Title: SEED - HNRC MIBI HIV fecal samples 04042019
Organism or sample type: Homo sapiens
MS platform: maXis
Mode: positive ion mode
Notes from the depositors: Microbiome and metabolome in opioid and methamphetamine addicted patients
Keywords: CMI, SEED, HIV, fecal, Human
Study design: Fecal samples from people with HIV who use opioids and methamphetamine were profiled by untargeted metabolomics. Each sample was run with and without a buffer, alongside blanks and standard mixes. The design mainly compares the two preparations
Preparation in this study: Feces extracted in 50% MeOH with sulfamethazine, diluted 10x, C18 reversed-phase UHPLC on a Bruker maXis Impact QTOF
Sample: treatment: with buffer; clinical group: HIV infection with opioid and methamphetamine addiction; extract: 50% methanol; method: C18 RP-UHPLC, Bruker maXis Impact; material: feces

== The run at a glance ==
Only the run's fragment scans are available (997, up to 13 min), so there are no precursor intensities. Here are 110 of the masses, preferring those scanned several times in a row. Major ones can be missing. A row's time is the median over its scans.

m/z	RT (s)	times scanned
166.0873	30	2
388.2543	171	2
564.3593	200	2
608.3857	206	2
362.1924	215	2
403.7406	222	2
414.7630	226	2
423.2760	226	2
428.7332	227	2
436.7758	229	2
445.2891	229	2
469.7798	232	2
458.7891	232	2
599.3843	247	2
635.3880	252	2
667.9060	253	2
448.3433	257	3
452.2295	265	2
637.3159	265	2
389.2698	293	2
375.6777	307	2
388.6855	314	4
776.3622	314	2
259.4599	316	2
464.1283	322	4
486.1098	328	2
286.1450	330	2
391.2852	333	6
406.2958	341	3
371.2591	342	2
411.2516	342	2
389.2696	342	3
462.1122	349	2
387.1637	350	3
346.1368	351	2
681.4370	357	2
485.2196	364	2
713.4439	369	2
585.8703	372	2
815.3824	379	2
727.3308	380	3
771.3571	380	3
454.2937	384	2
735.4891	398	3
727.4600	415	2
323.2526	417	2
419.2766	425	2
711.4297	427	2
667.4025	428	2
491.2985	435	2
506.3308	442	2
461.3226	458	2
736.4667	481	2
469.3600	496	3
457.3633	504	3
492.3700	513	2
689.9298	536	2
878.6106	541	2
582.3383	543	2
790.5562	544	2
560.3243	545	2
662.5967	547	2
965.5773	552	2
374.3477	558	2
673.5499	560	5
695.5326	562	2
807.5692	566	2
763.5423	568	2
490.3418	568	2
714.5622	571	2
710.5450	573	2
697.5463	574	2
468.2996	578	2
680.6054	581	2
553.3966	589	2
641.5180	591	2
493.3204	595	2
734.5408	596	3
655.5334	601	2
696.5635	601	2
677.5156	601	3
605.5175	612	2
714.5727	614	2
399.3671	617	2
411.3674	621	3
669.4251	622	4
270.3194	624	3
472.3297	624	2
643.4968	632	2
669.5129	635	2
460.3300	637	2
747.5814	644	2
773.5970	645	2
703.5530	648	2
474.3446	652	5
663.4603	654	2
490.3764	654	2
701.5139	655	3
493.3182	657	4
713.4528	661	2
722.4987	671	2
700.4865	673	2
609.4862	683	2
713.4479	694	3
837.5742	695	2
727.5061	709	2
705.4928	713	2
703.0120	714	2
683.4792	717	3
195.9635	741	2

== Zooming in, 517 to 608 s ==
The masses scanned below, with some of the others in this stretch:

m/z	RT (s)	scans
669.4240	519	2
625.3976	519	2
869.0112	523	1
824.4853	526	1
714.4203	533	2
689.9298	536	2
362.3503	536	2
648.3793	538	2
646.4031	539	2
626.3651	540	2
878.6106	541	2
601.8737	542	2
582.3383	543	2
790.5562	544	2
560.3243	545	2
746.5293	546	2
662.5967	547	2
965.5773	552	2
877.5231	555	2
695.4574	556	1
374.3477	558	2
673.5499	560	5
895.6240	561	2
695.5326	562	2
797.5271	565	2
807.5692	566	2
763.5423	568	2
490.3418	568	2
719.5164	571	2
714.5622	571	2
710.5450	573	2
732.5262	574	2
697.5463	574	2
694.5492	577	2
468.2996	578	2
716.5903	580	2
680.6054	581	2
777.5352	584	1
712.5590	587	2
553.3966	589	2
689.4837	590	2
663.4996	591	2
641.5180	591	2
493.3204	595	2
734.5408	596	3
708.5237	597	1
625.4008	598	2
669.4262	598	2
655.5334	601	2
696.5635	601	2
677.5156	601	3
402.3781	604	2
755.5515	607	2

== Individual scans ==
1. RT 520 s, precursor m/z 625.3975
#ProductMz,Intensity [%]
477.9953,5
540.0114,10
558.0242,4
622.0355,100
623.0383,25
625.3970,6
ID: Ion formula probably C34H57O10+. This spectrum alone may not be enough to confirm it. Some main peaks are unassigned, so the spectrum may be mixed.

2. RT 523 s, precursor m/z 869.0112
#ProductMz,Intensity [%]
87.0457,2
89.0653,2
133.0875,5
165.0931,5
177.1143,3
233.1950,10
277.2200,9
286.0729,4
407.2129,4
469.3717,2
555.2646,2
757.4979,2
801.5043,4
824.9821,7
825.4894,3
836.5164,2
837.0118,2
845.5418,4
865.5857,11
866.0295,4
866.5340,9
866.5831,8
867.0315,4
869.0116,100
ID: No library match. Formula: undetermined. Fragments with one fitting formula: 165.0931 C10H13O2+, 133.0875 C6H13O3+. Commonly read as 133.0875 (polyethylene glycol unit), though other structures fit.

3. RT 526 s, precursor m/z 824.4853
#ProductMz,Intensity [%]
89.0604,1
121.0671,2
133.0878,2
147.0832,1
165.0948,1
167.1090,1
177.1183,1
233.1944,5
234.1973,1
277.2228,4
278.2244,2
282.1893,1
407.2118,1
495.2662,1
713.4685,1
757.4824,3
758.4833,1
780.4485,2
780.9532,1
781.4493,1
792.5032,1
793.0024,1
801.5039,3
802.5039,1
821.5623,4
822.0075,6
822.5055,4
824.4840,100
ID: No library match. Formula: undetermined. Fragments with one fitting formula: 133.0878 C6H13O3+, 89.0604 C4H9O2+. Commonly read as 133.0878 (polyethylene glycol unit), 89.0604 (polyethylene glycol unit), though other structures fit.

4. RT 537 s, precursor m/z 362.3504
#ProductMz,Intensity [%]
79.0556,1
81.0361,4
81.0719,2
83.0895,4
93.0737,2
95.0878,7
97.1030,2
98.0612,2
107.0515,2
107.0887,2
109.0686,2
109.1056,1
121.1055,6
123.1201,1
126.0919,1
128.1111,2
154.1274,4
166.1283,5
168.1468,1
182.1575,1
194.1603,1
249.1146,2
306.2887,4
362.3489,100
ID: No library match. Formula: undetermined. Mass differences fit C4H8 to 306.2887. Fragments with one fitting formula: 98.0612 C5H8NO+, 79.0556 C6H7+.

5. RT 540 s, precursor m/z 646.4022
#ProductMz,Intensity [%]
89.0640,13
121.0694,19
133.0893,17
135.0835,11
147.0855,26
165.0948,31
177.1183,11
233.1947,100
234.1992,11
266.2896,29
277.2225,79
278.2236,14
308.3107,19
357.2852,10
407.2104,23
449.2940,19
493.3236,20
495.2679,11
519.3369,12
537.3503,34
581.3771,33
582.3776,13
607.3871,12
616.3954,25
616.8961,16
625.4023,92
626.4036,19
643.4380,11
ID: Ion formula probably C29H60NO14+. This spectrum alone may not be enough to confirm it.

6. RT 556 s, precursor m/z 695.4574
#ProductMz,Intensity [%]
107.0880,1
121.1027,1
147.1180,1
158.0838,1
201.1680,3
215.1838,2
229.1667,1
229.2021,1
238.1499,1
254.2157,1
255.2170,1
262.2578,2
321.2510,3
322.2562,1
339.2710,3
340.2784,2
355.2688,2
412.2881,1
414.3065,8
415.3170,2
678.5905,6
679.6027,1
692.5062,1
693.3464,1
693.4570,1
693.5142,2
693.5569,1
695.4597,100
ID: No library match. Formula: undetermined. Fragments with one fitting formula: 147.1180 C11H15+, 121.1027 C9H13+.

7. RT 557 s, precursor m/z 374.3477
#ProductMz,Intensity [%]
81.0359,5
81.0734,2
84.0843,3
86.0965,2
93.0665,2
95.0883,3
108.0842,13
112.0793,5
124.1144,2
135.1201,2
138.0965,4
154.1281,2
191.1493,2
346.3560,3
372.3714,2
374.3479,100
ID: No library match. Formula: undetermined. Mass differences fit CO to 346.3560. Fragments with one fitting formula: 86.0965 C5H12N+.

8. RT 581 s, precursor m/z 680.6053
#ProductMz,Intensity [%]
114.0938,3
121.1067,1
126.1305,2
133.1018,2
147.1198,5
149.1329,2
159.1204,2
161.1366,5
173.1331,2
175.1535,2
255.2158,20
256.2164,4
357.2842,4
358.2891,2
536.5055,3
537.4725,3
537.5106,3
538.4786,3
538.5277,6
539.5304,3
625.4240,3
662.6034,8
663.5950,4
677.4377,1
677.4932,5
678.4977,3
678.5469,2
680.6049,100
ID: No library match. Formula: undetermined. Fragments with one fitting formula: 173.1331 C13H17+, 149.1329 C11H17+, 133.1018 C10H13+.

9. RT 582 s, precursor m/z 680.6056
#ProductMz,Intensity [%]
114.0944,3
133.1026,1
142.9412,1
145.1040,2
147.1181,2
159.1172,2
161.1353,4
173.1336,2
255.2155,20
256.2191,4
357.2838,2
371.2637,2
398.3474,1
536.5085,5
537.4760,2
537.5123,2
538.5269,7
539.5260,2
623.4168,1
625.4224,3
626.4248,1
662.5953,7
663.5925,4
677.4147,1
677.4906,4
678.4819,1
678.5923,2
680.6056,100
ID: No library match. Formula: undetermined. Fragments with one fitting formula: 173.1336 C13H17+, 159.1172 C12H15+, 147.1181 C11H15+, 133.1026 C10H13+.

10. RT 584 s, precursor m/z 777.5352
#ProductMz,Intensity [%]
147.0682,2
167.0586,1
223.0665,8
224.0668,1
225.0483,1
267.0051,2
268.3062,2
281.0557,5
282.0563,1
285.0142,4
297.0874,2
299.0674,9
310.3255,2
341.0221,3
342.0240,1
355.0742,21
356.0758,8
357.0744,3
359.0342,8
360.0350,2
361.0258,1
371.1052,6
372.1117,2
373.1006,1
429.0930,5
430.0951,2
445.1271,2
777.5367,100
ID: Likely siloxane background ion. (p = 0.95)

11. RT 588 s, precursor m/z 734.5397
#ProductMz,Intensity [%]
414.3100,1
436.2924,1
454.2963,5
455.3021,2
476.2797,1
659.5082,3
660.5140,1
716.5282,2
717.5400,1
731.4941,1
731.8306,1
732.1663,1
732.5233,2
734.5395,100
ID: Ion C44H73NNaO6+, likely [M+Na]+ of C44H73NO6; structure open. (p = 0.88). Likely class: Steroids and steroid derivatives.
Chance of each structure for C44H73NO6 [M+Na]+: CCCCCC=CCC=CCCCCCCCC(=O)OC1CCC2(C)C(CCC3C2CC(O)C2(C)C(C(C)CCC(=O)NCC(=O)O)CCC32)C1, p=48% | CCCCCC=CCC=CCCCCCCCC(=O)OC1CCC2(C)C(C1)CC(O)C1C2CCC2(C)C(C(C)CCC(=O)NCC(=O)O)CCC12 (in silico), p=7% | other, p=45%

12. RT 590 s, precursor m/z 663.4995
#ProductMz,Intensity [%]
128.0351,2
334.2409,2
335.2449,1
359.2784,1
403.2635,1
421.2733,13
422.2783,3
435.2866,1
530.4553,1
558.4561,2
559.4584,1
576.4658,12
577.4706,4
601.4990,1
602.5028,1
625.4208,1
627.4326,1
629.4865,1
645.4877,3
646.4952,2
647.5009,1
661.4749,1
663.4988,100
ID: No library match. Tentative formulas, best first: C38H67N2O7+ 0.34. Fragments with one fitting formula: 128.0351 C5H6NO3+.

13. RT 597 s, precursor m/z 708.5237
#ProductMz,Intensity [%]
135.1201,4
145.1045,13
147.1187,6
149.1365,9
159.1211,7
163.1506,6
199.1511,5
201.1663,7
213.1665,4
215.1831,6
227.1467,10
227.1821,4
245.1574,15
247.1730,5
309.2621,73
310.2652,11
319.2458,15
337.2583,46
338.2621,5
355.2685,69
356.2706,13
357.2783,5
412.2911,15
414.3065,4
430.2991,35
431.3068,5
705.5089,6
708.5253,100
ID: Ion formula probably C42H71NNaO6+. This ion alone may not settle the call.

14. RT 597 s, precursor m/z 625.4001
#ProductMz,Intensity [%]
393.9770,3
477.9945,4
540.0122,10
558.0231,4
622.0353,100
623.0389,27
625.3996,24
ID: Ion formula probably C34H57O10+. This spectrum alone may not be enough to confirm it. Some main peaks are unassigned, so the spectrum may be mixed.

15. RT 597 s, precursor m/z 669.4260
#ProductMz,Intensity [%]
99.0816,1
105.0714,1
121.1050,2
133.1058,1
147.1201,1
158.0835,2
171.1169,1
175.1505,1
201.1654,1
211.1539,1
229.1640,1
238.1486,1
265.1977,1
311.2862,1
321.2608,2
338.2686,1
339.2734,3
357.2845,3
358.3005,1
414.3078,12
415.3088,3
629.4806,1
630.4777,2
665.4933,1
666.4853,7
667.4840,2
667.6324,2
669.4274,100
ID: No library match. Formula: undetermined. Fragments with one fitting formula: 105.0714 C8H9+, 99.0816 C6H11O+.

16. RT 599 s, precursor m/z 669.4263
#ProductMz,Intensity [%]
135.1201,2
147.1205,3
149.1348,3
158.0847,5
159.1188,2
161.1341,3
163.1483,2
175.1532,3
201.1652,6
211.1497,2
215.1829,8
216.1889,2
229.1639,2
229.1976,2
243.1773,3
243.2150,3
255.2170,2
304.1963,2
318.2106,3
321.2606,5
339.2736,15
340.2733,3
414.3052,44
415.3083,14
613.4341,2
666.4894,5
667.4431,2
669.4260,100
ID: Assigned ions: 215.1829 C13H24FO+, 158.0847 C5H9FN5+, 149.1348 C8H18FO+. Formula only (level 4): C33H55F3N8OS, [M+H]+.

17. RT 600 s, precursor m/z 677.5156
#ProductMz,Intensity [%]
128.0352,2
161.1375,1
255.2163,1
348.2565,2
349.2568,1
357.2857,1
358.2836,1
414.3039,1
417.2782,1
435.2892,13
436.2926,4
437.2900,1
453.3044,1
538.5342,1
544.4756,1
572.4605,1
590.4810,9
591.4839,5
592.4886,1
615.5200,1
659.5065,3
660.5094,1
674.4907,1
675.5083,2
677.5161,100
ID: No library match. Formula: undetermined. Mass differences fit H2O to 659.5065. Fragments with one fitting formula: 128.0352 C5H6NO3+.

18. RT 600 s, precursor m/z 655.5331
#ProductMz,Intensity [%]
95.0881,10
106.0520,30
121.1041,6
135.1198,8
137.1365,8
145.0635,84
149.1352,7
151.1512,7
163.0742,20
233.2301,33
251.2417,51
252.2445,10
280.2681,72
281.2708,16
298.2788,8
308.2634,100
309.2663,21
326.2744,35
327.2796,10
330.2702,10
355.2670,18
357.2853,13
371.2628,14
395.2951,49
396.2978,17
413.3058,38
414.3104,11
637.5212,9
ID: Ion formula probably C42H71O5+. This scan alone may not settle the call. Some main peaks are unassigned, so the spectrum may be mixed.

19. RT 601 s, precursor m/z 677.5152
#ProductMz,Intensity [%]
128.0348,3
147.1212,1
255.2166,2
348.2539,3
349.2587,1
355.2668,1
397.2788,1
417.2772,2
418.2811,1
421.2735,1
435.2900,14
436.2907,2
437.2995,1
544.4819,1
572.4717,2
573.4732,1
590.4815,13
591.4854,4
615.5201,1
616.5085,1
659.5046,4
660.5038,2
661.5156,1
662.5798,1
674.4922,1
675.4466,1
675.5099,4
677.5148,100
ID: Ion formula probably C42H70NaO5+. This ion alone may not settle the call.

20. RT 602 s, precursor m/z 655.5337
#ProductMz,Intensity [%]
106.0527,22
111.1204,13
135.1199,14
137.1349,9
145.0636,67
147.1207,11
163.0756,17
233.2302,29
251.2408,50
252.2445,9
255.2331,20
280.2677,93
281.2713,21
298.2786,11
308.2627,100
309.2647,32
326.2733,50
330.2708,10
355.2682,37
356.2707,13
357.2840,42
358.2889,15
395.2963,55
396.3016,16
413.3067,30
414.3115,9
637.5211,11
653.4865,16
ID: Ion formula probably C42H71O5+. This scan alone may not settle the call. Some main peaks are unassigned, so the spectrum may be mixed.

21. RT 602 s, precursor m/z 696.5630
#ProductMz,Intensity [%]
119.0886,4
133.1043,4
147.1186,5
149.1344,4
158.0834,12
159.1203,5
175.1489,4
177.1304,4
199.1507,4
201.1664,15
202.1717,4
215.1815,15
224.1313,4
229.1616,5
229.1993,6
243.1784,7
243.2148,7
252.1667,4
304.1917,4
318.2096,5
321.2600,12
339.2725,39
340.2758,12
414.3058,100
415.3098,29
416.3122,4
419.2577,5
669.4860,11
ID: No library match. Formula: undetermined. Fragments with one fitting formula: 158.0834 C7H12NO3+, 147.1186 C11H15+.

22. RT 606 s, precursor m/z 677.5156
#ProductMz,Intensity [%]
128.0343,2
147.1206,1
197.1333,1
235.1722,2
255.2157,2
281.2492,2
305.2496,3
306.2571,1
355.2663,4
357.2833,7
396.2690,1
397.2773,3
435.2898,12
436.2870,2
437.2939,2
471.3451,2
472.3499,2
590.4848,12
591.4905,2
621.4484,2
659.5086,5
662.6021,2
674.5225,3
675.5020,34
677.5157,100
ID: Ion formula probably C44H69O5+. This ion alone may not settle the call.

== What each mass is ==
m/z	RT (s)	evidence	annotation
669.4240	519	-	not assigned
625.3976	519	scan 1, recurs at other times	tentatively C34H57O10+ (the spectrum may be mixed) (perhaps background, or a peak's tail)
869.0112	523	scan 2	not assigned
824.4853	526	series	probably an ethoxylated polymer, in a series with steps of C2H4O
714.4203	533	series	probably an ethoxylated polymer, in a series with steps of C2H4O
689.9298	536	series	probably an ethoxylated polymer, in a series with steps of C2H4O
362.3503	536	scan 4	not assigned
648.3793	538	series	probably an ethoxylated polymer, in a series with steps of C2H4O
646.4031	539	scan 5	tentatively C29H60NO14+
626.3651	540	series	probably an ethoxylated polymer, in a series with steps of C2H4O
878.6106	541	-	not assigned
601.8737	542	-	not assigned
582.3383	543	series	probably an ethoxylated polymer, in a series with steps of C2H4O
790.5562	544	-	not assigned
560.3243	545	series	probably an ethoxylated polymer, in a series with steps of C2H4O
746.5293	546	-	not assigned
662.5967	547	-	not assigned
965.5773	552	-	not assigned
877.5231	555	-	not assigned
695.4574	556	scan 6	not assigned
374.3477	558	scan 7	not assigned
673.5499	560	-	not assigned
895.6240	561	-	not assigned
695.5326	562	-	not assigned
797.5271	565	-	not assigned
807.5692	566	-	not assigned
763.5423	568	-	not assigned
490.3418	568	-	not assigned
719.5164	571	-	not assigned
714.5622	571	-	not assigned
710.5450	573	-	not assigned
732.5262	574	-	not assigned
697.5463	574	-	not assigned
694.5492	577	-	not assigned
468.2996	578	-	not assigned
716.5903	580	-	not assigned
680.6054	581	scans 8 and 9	not assigned
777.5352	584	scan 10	probably a siloxane background ion
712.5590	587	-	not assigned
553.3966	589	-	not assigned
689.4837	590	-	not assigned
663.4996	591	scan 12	not assigned
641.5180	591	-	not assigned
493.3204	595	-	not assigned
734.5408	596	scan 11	probably C44H73NO6 [M+Na]+
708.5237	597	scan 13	tentatively C42H71NNaO6+
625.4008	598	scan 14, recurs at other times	tentatively C34H57O10+ (the spectrum may be mixed) (perhaps background, or a peak's tail)
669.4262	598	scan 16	probably C33H55F3N8OS [M+H]+
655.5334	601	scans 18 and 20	tentatively C42H71O5+ (the spectrum may be mixed)
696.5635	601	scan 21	not assigned
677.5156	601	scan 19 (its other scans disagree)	tentatively C42H70NaO5+
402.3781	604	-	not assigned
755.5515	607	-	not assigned